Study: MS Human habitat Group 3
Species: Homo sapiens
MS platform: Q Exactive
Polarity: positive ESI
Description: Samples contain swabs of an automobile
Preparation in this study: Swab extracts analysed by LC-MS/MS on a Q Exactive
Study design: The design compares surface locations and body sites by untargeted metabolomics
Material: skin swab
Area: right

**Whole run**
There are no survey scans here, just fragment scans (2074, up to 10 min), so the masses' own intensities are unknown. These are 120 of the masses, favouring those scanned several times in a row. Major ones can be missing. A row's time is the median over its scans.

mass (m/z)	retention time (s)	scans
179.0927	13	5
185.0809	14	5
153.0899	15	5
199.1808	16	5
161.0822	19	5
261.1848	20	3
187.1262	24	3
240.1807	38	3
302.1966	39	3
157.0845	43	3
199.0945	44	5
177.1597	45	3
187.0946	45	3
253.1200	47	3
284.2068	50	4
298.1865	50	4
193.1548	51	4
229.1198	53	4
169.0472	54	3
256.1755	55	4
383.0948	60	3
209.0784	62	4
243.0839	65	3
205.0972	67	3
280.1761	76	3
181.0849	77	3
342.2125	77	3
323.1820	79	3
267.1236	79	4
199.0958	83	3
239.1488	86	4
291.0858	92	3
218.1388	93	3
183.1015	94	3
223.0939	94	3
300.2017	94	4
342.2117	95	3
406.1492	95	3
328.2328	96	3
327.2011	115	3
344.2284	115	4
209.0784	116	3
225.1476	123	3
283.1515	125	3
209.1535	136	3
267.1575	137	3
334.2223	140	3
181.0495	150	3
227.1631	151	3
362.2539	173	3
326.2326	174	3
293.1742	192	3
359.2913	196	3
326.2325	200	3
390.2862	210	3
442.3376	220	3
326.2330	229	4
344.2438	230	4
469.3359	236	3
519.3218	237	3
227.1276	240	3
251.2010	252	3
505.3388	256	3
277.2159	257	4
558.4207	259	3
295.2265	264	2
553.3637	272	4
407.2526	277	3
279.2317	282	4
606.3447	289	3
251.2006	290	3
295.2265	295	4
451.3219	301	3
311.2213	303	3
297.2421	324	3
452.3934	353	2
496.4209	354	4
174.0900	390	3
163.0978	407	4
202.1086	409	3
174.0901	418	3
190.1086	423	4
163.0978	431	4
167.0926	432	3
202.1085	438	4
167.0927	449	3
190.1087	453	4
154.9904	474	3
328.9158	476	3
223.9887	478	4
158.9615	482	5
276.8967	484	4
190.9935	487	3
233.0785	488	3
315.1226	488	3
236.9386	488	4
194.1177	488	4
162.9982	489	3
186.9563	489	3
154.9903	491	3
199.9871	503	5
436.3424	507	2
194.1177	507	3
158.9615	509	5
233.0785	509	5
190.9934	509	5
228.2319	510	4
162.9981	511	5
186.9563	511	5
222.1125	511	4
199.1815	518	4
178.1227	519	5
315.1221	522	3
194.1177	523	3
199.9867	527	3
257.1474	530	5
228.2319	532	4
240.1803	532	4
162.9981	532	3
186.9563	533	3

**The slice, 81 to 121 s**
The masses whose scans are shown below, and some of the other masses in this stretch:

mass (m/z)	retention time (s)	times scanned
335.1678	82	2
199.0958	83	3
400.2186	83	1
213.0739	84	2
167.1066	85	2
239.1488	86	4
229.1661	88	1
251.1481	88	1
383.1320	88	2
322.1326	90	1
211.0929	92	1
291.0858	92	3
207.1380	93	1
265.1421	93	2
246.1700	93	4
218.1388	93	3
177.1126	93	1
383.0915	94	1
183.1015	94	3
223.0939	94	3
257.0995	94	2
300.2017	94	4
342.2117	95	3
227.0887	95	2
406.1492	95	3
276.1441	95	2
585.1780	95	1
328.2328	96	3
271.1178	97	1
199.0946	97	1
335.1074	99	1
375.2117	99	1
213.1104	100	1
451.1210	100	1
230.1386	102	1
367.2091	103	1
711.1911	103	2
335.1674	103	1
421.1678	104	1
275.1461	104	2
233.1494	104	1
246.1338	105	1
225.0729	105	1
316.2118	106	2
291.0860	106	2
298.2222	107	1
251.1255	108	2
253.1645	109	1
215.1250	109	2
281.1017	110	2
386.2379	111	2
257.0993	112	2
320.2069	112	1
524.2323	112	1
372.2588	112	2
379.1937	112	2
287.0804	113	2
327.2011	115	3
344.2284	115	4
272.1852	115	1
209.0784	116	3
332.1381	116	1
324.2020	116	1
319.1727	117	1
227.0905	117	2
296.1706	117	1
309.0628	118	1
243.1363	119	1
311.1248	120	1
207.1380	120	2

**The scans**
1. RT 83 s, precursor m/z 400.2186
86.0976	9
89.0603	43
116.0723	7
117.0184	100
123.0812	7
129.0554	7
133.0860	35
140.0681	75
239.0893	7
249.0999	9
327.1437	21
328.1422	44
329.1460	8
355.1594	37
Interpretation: Likely formula C16H30O10 ([M+NH4]+, ion C16H34NO10+).
Ranked candidates for C16H30O10 [M+NH4]+: 0.09 CCOCCOCCOCCOC(=O)C(=O)OCCOCCOCCO (in silico); 0.04 CCOC(=O)C(=O)OCCOCCOCCOCCOCCOCCO (in silico); 0.04 CCOCCOCCOCCOCCOCCOCCOC(=O)C(=O)O (in silico); 0.83 other
Peaks: 89.0603: C4H9O2+; 117.0184: C4H5O4+; 123.0812: C8H11O+; 129.0554: C6H9O3+; 355.1594: C14H27O10+

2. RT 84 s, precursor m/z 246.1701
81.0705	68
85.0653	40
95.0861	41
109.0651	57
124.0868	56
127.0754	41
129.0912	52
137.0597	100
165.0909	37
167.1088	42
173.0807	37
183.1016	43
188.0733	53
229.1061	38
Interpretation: Tentative composition C12H24NO4+.

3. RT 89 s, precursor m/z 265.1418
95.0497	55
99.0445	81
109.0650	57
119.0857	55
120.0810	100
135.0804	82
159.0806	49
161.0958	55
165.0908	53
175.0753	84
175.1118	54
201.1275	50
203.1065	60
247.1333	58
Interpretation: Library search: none. No formula scored well. Neutral losses: CH2O2 + H2O to 201.1275. Low-mass fragments fit 120.0810 C8H10N+, 119.0857 C9H11+, 109.0650 C7H9O+, 99.0445 C5H7O2+, 95.0497 C6H7O+. Possible markers: 120.0810 (phenylalanine immonium).

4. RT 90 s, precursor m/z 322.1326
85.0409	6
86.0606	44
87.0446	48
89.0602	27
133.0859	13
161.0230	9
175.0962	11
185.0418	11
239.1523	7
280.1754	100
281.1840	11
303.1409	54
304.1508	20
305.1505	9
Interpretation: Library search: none. No formula scored well. Low-mass fragments fit 89.0602 C4H9O2+, 87.0446 C4H7O2+, 86.0606 C4H8NO+. Possible markers: 89.0602 (polyethylene glycol unit).

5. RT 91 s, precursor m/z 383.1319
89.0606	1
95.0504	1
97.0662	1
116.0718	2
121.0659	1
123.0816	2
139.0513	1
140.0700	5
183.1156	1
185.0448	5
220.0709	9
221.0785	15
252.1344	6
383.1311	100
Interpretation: Likely formula C16H24O9 ([M+Na]+, ion C16H24NaO9+).
Peaks: 89.0606: C4H9O2+; 121.0659: C8H9O+; 123.0816: C8H11O+; 185.0448: C8H9O5+; 220.0709: C10H13NaO4+•; 221.0785: C10H14NaO4+; 383.1311: C16H24NaO9+ precursor

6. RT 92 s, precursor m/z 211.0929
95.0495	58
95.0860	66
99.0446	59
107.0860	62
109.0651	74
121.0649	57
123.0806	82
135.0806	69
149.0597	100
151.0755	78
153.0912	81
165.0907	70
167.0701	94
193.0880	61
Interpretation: Tentative composition C9H16NaO4+. The call may need more than this one scan.
Peaks: 95.0495: C6H7O+; 95.0860: C7H11+; 99.0446: C5H7O2+; 107.0860: C8H11+; 109.0651: C7H9O+; 121.0649: C8H9O+; 123.0806: C8H11O+; 135.0806: C9H11O+; 151.0755: C9H11O2+; 153.0912: C9H13O2+

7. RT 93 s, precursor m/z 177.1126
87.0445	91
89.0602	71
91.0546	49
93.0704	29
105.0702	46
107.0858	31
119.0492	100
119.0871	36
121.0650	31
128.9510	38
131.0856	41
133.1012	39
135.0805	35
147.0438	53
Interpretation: Tentative composition C8H17O4+. Much of the strong signal is not assigned to this ion.

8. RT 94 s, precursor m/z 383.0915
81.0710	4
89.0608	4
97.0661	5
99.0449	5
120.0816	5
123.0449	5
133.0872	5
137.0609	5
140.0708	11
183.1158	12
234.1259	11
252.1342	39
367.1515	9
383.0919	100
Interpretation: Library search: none. No formula scored well. Low-mass fragments fit 123.0449 C7H7O2+, 120.0816 C8H10N+, 99.0449 C5H7O2+.

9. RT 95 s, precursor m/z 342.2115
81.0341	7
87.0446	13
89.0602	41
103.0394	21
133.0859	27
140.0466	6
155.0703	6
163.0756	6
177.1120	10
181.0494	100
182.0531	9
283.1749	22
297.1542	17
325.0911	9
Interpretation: Tentative composition C14H32NO8+.
Peaks: 81.0341: C5H5O+; 87.0446: C4H7O2+; 89.0602: C4H9O2+; 103.0394: C4H7O3+; 155.0703: C8H11O3+; 163.0756: C10H11O2+; 177.1120: C8H17O4+; 181.0494: C9H9O4+; 283.1749: C12H27O7+; 297.1542: C12H25O8+

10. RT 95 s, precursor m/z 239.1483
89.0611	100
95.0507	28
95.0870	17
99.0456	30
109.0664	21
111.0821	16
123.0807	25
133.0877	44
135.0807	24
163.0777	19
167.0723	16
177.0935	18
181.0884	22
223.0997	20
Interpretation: Tentative composition C10H23O6+. This scan alone may not settle the call. Much of the strong signal is not assigned to this ion.

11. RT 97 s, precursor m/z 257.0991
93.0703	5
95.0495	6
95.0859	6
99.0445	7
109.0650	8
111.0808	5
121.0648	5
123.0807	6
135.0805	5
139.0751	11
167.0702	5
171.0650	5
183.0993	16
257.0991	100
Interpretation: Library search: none. No formula scored well. Neutral losses: C2H2O3 to 183.0993. Low-mass fragments fit 111.0808 C7H11O+, 99.0445 C5H7O2+, 95.0859 C7H11+, 95.0495 C6H7O+, 93.0703 C7H9+.

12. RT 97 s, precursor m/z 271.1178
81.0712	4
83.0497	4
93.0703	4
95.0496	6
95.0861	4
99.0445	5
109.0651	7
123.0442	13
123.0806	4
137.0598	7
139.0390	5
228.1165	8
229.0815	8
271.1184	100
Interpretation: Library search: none. No formula scored well. Neutral losses: C6H10O5 to 109.0651, C6H8O6 to 95.0861. Low-mass fragments fit 109.0651 C7H9O+, 99.0445 C5H7O2+, 95.0861 C7H11+, 95.0496 C6H7O+, 93.0703 C7H9+, 83.0497 C5H7O+.

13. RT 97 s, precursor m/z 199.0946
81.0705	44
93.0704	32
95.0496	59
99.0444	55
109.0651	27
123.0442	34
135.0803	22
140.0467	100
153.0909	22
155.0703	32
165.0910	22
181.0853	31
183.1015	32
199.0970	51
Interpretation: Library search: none. No formula scored well. Neutral losses: H2O to 181.0853.

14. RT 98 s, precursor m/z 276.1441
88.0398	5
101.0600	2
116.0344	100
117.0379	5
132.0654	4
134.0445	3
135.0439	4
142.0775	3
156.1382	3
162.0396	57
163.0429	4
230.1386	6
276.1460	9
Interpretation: Tentative composition C12H22NO6+.
Peaks: 88.0398: C3H6NO2+; 116.0344: C4H6NO3+; 132.0654: C5H10NO3+; 162.0396: C5H8NO5+; 230.1386: C11H20NO4+; 276.1460: C12H22NO6+ precursor

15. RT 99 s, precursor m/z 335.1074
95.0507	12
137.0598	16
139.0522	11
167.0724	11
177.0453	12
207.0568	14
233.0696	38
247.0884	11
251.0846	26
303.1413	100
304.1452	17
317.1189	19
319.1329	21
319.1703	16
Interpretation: Reads as metal adduct ion.

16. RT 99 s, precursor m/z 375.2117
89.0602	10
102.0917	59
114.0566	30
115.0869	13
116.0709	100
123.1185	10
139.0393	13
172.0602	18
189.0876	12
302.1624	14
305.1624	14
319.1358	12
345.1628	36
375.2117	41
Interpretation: Likely formula C17H30N2O7 ([M+H]+, ion C17H31N2O7+).
Ranked candidates for C17H30N2O7 [M+H]+: 0.23 trospectomycin, CCCCC1CC(=O)C2(O)OC3C(NC)C(O)C(NC)C(O)C3OC2O1; 0.77 other
Peaks: 89.0602: C4H9O2+; 102.0917: C5H12NO+; 115.0869: C5H11N2O+; 116.0709: C5H10NO2+; 139.0393: C7H7O3+; 172.0602: C7H10NO4+; 189.0876: C7H13N2O4+; 302.1624: C17H22N2O3+•; 305.1624: C17H23NO4+•; 375.2117: C17H31N2O7+ precursor

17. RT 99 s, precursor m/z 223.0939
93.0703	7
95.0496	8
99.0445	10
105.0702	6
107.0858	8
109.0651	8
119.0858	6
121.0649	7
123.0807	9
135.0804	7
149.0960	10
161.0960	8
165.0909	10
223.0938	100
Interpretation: Likely formula C10H16O4 ([M+Na]+, ion C10H16NaO4+). This scan alone may not settle the call.
Peaks: 93.0703: C7H9+; 95.0496: C6H7O+; 99.0445: C5H7O2+; 105.0702: C8H9+; 107.0858: C8H11+; 109.0651: C7H9O+; 119.0858: C9H11+; 121.0649: C8H9O+; 123.0807: C8H11O+; 135.0804: C9H11O+; 149.0960: C10H13O+; 165.0909: C10H13O2+; 223.0938: C10H16NaO4+ precursor

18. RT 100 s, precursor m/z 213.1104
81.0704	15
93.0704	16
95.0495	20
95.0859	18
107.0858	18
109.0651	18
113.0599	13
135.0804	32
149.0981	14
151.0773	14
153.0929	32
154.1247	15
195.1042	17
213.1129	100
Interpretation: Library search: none. No formula scored well. Low-mass fragments fit 113.0599 C6H9O2+.

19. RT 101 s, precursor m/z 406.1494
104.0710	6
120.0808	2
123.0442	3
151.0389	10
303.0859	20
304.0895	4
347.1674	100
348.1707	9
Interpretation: Tentative composition C20H24NO8+. Much of the strong signal is not assigned to this ion.

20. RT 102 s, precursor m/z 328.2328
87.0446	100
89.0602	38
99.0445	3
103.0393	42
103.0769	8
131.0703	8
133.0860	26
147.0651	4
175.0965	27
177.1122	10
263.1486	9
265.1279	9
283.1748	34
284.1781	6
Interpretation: Likely formula C14H30O7 ([M+NH4]+, ion C14H34NO7+).
Peaks: 87.0446: C4H7O2+; 89.0602: C4H9O2+; 103.0393: C4H7O3+; 131.0703: C6H11O3+; 147.0651: C6H11O4+; 175.0965: C8H15O4+; 177.1122: C8H17O4+; 283.1748: C12H27O7+

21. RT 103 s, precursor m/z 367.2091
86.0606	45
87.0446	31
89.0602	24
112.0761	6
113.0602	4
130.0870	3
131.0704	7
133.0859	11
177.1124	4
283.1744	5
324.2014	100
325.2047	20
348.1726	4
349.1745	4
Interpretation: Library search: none. No formula scored well. Low-mass fragments fit 112.0761 C6H10NO+, 89.0602 C4H9O2+, 87.0446 C4H7O2+, 86.0606 C4H8NO+. Possible markers: 89.0602 (polyethylene glycol unit).

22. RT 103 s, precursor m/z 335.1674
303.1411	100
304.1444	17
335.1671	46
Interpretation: Tentative composition C13H28NaO8+. This ion alone may not settle the call.
Peaks: 303.1411: C12H24NaO7+; 335.1671: C13H28NaO8+ precursor

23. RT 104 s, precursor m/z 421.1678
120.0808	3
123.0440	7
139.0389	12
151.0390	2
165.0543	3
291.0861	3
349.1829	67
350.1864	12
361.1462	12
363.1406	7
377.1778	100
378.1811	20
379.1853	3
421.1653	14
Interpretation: Likely formula C16H30O11 ([M+Na]+, ion C16H30NaO11+).
Peaks: 123.0440: C7H7O2+; 139.0389: C7H7O3+; 349.1829: C14H30NaO8+; 361.1462: C14H26NaO9+; 377.1778: C15H30NaO9+; 421.1653: C16H30NaO11+ precursor

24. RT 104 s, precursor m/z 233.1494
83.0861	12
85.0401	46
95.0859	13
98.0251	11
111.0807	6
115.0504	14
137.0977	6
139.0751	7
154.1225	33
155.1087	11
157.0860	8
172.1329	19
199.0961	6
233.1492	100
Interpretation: Likely formula C10H20N2O4 ([M+H]+, ion C10H21N2O4+).
Peaks: 83.0861: C6H11+; 85.0401: C3H5N2O+; 95.0859: C7H11+; 111.0807: C7H11O+; 115.0504: C4H7N2O2+; 139.0751: C8H11O2+; 154.1225: C9H16NO+; 157.0860: C8H13O3+; 172.1329: C9H18NO2+; 233.1492: C10H21N2O4+ precursor

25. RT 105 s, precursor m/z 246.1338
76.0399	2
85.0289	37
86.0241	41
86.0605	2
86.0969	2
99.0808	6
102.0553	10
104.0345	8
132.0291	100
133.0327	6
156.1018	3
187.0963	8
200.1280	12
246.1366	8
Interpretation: Likely formula C11H19NO5 ([M+H]+, ion C11H20NO5+).
Ranked candidates for C11H19NO5 [M+H]+: 0.12 CCCCCC(=O)CC(NCC(=O)O)C(=O)O (in silico); 0.88 other
Peaks: 85.0289: C4H5O2+; 86.0241: C3H4NO2+; 99.0808: C6H11O+; 102.0553: C4H8NO2+; 104.0345: C3H6NO3+; 132.0291: C4H6NO4+; 187.0963: C9H15O4+; 200.1280: C10H18NO3+; 246.1366: C11H20NO5+ precursor

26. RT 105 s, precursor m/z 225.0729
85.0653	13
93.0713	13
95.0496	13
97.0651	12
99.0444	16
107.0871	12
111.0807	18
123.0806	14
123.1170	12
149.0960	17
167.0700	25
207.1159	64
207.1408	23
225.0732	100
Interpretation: Likely formula C9H14O5 ([M+Na]+, ion C9H14NaO5+).

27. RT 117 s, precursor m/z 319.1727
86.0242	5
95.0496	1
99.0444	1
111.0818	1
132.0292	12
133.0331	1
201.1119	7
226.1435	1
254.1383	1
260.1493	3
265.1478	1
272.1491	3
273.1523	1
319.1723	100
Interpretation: Tentative composition C13H28NaO7+. This ion alone may not settle the call.

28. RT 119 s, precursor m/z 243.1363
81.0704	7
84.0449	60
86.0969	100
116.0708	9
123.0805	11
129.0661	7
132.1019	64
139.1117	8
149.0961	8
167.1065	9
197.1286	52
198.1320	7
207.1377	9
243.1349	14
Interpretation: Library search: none. No formula scored well. Low-mass fragments fit 86.0969 C5H12N+, 84.0449 C4H6NO+, 81.0704 C6H9+. Possible markers: 86.0969 (leucine or isoleucine immonium), 84.0449 (glutamate or glutamine fragment).

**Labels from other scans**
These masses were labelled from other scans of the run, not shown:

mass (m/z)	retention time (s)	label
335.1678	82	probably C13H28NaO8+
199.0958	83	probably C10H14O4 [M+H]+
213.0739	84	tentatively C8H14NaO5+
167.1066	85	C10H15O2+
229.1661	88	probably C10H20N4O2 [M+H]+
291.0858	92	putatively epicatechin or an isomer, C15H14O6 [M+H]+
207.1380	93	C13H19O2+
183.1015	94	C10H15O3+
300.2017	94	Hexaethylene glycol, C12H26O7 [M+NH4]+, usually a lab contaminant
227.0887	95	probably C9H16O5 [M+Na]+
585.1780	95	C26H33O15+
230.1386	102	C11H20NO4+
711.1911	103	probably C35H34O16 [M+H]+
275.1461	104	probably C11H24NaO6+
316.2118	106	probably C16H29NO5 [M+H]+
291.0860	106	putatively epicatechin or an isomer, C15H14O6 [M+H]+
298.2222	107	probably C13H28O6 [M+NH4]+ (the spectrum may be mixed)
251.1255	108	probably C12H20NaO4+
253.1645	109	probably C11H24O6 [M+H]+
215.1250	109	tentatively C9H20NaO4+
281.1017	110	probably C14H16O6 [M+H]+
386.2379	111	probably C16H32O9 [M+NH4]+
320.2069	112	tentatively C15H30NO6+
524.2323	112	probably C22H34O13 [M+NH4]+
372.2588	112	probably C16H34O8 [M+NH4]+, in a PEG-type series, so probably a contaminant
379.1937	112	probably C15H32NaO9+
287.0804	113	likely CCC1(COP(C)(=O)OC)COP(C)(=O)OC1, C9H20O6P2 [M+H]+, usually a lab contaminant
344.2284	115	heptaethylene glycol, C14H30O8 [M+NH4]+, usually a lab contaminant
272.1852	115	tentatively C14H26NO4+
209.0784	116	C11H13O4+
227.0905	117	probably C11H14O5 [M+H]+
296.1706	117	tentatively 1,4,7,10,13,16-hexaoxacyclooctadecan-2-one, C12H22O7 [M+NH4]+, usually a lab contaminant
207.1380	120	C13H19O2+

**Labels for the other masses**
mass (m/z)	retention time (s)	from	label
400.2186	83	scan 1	probably C16H30O10 [M+NH4]+
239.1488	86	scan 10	tentatively C10H23O6+ (the spectrum may be mixed), in a PEG-type series, so probably a contaminant
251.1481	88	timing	probably [M+Na]+ of the molecule that gives 229.1661 (C10H20N4O2)
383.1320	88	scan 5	probably C16H24O9 [M+Na]+
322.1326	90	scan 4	unknown
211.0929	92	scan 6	tentatively C9H16NaO4+
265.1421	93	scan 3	unknown
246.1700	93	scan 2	tentatively C12H24NO4+
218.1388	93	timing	probably [M+NH4]+ of the molecule that gives 223.0939 (C10H16O4)
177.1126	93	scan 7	tentatively C8H17O4+ (the spectrum may be mixed)
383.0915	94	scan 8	unknown
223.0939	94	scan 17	probably C10H16O4 [M+Na]+
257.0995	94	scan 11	unknown
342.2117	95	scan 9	tentatively C14H32NO8+
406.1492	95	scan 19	tentatively C20H24NO8+ (the spectrum may be mixed)
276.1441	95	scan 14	tentatively C12H22NO6+
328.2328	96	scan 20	probably C14H30O7 [M+NH4]+, in a PEG-type series, so probably a contaminant
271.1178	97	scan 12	unknown
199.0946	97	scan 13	unknown
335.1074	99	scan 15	probably a metal adduct ion
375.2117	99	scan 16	probably C17H30N2O7 [M+H]+
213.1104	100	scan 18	unknown
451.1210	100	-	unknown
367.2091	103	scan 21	unknown
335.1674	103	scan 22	tentatively C13H28NaO8+
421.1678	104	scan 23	probably C16H30O11 [M+Na]+
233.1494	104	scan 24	probably C10H20N2O4 [M+H]+
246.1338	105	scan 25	probably C11H19NO5 [M+H]+
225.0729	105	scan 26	probably C9H14O5 [M+Na]+
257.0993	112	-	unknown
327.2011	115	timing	probably [M+H]+ of the molecule that gives 344.2284 (heptaethylene glycol), usually a lab contaminant
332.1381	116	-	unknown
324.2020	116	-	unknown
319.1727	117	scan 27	tentatively C13H28NaO7+
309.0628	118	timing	probably [M+Na]+ of the molecule that gives 287.0804 (likely CCC1(COP(C)(=O)OC)COP(C)(=O)OC1), usually a lab contaminant
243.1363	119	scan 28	unknown
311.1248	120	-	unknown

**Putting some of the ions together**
- At 88 s, 2 masses probably come from one molecule, C10H20N4O2: 229.1661 [M+H]+ and 251.1481 [M+Na]+.
- At 94 s, 2 masses probably come from one molecule, C10H16O4: 223.0939 [M+Na]+ and 218.1388 [M+NH4]+.
- At 113 s, 2 masses probably come from one molecule, likely CCC1(COP(C)(=O)OC)COP(C)(=O)OC1 (C9H20O6P2), usually a lab contaminant: 287.0804 [M+H]+ and 309.0628 [M+Na]+.
- At 115 s, 2 masses probably come from one molecule, heptaethylene glycol (C14H30O8), usually a lab contaminant: 344.2284 [M+NH4]+ and 327.2011 [M+H]+.